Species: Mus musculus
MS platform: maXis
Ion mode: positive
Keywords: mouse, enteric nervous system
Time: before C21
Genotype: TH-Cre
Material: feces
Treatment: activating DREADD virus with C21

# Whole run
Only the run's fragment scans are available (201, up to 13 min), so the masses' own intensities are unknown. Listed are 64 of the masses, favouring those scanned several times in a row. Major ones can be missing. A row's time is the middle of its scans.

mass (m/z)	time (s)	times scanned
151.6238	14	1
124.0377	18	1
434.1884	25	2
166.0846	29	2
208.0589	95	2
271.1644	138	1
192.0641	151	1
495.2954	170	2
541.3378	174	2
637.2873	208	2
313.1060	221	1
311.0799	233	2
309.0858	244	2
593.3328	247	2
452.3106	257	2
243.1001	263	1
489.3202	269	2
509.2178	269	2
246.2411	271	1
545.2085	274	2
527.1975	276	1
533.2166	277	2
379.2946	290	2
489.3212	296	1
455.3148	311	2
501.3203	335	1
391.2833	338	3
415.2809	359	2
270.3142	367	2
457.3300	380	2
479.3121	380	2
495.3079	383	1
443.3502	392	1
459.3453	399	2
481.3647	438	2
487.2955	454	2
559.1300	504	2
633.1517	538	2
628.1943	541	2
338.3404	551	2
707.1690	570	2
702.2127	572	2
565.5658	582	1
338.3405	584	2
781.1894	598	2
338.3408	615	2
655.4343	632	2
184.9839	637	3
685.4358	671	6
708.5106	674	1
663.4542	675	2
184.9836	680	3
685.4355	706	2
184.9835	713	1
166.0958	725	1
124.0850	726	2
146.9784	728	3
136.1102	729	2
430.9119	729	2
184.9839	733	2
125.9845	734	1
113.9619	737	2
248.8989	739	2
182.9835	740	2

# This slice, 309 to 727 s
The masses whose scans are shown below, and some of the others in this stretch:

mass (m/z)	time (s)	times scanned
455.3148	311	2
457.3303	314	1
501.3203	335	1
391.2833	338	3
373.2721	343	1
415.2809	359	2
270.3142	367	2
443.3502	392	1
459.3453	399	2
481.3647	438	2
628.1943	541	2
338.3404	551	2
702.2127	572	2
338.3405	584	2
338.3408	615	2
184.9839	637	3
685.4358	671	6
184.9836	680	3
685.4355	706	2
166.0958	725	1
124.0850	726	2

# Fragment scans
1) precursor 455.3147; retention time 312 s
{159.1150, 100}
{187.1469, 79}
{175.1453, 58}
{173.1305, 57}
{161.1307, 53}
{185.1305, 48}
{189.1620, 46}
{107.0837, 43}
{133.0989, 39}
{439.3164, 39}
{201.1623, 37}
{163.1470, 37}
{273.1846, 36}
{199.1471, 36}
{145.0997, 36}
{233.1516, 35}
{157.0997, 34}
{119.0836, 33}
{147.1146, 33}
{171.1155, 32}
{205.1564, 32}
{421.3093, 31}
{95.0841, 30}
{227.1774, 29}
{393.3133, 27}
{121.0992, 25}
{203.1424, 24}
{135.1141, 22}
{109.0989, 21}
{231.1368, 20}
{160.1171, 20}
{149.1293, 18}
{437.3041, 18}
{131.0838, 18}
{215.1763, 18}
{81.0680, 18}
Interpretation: The ion is C29H43O4+.
Peak assignments:
393.3133: C28H41O+ loss of CH2O3
233.1516: C15H21O2+
231.1368: C15H19O2+
227.1774: C17H23+
215.1763: C16H23+
205.1564: C14H21O+
203.1424: C14H19O+
201.1623: C15H21+
199.1471: C15H19+
189.1620: C14H21+
187.1469: C14H19+
185.1305: C14H17+
175.1453: C13H19+
173.1305: C13H17+
171.1155: C13H15+
163.1470: C12H19+
161.1307: C12H17+
159.1150: C12H15+
157.0997: C12H13+
147.1146: C11H15+
145.0997: C11H13+
133.0989: C10H13+
131.0838: C10H11+
121.0992: C9H13+
119.0836: C9H11+
109.0989: C8H13+
107.0837: C8H11+
95.0841: C7H11+
81.0680: C6H9+

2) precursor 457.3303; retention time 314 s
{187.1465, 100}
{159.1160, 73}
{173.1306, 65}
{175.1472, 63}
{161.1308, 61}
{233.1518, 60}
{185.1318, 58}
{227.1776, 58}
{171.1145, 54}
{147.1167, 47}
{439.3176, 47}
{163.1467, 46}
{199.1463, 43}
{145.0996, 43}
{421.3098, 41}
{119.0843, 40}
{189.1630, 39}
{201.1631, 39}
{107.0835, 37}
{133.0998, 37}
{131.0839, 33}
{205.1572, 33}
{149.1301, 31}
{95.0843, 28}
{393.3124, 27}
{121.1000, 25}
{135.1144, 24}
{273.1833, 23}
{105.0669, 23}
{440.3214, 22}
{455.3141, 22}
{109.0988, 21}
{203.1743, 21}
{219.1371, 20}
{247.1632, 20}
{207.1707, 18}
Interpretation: Level 3: related to the [M+H-2H2O]+ ion of a known compound, CC(CCC(=O)O)C1CCC2C3C(O)C(C)C4CC(O)CCC4(C)C3CC(O)C12C, with +C4H6O (+70.0419 Da). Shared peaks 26, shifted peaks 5. That gives C29H45O4+. The link is tentative.
Peak assignments:
439.3176: C29H43O3+ loss of H2O
227.1776: C17H23+
219.1371: C14H19O2+
205.1572: C14H21O+
201.1631: C15H21+
199.1463: C15H19+
189.1630: C14H21+
187.1465: C14H19+
185.1318: C14H17+
175.1472: C13H19+
173.1306: C13H17+
171.1145: C13H15+
161.1308: C12H17+
159.1160: C12H15+
149.1301: C11H17+
145.0996: C11H13+
135.1144: C10H15+
133.0998: C10H13+
131.0839: C10H11+
121.1000: C9H13+
119.0843: C9H11+
109.0988: C8H13+
107.0835: C8H11+
95.0843: C7H11+

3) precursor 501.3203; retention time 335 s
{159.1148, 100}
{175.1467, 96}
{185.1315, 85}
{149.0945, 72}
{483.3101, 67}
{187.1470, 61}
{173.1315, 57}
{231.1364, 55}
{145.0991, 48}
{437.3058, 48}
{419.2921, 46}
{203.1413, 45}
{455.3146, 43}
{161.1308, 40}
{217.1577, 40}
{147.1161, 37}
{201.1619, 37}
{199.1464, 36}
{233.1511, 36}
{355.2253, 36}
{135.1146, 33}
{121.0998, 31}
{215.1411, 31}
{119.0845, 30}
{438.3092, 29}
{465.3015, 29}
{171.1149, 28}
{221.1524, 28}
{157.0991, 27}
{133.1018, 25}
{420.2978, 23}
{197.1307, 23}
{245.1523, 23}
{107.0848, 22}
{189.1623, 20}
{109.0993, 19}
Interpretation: The ion is C30H45O6+.
Peak assignments:
438.3092: C29H42O3+•
420.2978: C29H40O2+•
419.2921: C29H39O2+
355.2253: C23H31O3+ loss of C7H14O3
245.1523: C16H21O2+
233.1511: C15H21O2+
231.1364: C15H19O2+
221.1524: C14H21O2+
217.1577: C15H21O+
215.1411: C15H19O+
203.1413: C14H19O+
201.1619: C15H21+
199.1464: C15H19+
197.1307: C15H17+
189.1623: C14H21+
187.1470: C14H19+
185.1315: C14H17+
175.1467: C13H19+
173.1315: C13H17+
171.1149: C13H15+
161.1308: C12H17+
159.1148: C12H15+
157.0991: C12H13+
149.0945: C10H13O+
147.1161: C11H15+
145.0991: C11H13+
135.1146: C10H15+
121.0998: C9H13+
119.0845: C9H11+
109.0993: C8H13+
107.0848: C8H11+

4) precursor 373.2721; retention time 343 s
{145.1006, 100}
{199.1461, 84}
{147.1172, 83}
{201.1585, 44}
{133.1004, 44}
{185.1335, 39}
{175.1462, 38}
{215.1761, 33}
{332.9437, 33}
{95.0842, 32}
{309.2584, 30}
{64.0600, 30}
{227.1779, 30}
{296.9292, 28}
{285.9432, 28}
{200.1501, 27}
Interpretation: The ion is C24H37O3+.
Structure candidates, most likely first:
Anagestone acetate, CC(=O)OC1(C(C)=O)CCC2C3CC(C)C4=CCCCC4(C)C3CCC21C as [M+H]+ 0.19
cholic acid, CC(CCC(=O)O)C1CCC2C3C(O)CC4CC(O)CCC4(C)C3CC(O)C12C as [M+H-2H2O]+ 0.06
CCOC(=O)C1(C2CCO2)CCCC2(C)C3CCC(C(C)C)=CC3=CCC21 as [M+H]+ 0.04
none of these 0.71
Peak assignments:
227.1779: C17H23+ loss of C7H14O3
215.1761: C16H23+ loss of C8H14O3
199.1461: C15H19+ loss of C9H18O3
175.1462: C13H19+ loss of C11H18O3
145.1006: C11H13+
133.1004: C10H13+
95.0842: C7H11+

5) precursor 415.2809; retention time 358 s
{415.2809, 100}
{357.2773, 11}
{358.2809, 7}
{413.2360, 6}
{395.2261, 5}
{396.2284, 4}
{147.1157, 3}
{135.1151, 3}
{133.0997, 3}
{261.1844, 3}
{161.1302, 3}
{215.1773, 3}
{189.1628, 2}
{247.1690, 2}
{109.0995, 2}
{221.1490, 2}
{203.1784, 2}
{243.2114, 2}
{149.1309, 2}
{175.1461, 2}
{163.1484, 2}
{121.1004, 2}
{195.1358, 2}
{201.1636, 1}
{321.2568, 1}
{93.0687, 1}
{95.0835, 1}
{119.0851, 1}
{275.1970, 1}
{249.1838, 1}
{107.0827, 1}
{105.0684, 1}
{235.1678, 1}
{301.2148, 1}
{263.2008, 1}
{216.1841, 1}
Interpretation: The ion is C24H40NaO4+. Likely class: Steroids and steroid derivatives.
Peak assignments:
415.2809: C24H40NaO4+ precursor
357.2773: C24H37O2+
301.2148: C20H29O2+
249.1838: C16H25O2+ loss of C8H15NaO2
235.1678: C15H23O2+ loss of C9H17NaO2
221.1490: C12H22NaO2+ loss of C12H18O2
215.1773: C16H23+
203.1784: C15H23+
195.1358: C12H19O2+
189.1628: C14H21+
175.1461: C13H19+
161.1302: C12H17+
149.1309: C11H17+
147.1157: C11H15+
135.1151: C10H15+
133.0997: C10H13+
121.1004: C9H13+
119.0851: C9H11+
109.0995: C8H13+
105.0684: C8H9+
95.0835: C7H11+
93.0687: C7H9+

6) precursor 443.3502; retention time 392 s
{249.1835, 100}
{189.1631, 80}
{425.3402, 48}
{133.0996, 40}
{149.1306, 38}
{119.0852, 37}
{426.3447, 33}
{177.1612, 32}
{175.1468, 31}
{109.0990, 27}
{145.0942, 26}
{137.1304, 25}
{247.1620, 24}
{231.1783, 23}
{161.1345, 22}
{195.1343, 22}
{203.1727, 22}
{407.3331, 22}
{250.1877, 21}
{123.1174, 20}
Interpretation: The ion is C29H47O3+.
Peak assignments:
426.3447: C29H46O2+•
249.1835: C16H25O2+ loss of C13H22O
189.1631: C14H21+
177.1612: C13H21+
175.1468: C13H19+
149.1306: C11H17+
137.1304: C10H17+
133.0996: C10H13+
119.0852: C9H11+
109.0990: C8H13+

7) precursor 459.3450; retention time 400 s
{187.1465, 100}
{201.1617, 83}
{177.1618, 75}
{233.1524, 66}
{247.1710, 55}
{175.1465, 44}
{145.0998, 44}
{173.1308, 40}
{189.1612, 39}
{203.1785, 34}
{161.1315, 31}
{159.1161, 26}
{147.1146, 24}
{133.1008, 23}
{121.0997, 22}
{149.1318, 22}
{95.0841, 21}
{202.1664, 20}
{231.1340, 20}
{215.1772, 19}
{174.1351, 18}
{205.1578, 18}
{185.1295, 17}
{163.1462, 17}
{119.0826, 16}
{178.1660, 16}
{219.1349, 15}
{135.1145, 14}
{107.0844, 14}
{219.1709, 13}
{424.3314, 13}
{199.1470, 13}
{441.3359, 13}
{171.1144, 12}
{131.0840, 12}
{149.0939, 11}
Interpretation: C29H47O4+; most likely C29H46O4 as [M+H]+. No structure assigned. Likely class: Prenol lipids.
Peak assignments:
424.3314: C29H44O2+•
233.1524: C15H21O2+
231.1340: C15H19O2+
219.1709: C15H23O+
219.1349: C14H19O2+
215.1772: C16H23+
205.1578: C14H21O+
203.1785: C15H23+
201.1617: C15H21+
199.1470: C15H19+
189.1612: C14H21+
187.1465: C14H19+
185.1295: C14H17+
177.1618: C13H21+
175.1465: C13H19+
173.1308: C13H17+
171.1144: C13H15+
163.1462: C12H19+
161.1315: C12H17+
159.1161: C12H15+
149.1318: C11H17+
149.0939: C10H13O+
147.1146: C11H15+
145.0998: C11H13+
135.1145: C10H15+
133.1008: C10H13+
131.0840: C10H11+
121.0997: C9H13+
107.0844: C8H11+
95.0841: C7H11+

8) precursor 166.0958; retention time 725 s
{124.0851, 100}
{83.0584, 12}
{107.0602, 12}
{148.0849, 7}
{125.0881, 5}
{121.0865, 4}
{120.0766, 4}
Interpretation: C8H12N3O+; most likely C8H11N3O as [M+H]+. No structure assigned.
Peak assignments:
148.0849: C8H10N3+ loss of H2O
124.0851: C6H10N3+ loss of C2H2O
107.0602: C6H7N2+ loss of C2H5NO
83.0584: C4H7N2+ loss of C4H5NO

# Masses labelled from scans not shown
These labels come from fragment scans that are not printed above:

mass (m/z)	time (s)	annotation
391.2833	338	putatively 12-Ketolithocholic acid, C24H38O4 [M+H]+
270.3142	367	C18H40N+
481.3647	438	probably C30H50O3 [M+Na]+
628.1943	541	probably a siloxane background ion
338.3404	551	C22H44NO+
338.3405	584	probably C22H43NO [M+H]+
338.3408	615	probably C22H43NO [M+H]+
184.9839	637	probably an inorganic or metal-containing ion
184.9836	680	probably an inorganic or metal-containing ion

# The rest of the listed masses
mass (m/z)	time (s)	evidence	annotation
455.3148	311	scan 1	C29H43O4+
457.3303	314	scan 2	C29H45O4+
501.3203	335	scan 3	C30H45O6+
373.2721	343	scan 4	C24H37O3+
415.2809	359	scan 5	C24H40NaO4+
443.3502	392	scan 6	C29H47O3+
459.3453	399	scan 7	probably C29H46O4 [M+H]+
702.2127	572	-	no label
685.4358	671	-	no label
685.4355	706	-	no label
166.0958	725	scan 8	probably C8H11N3O [M+H]+
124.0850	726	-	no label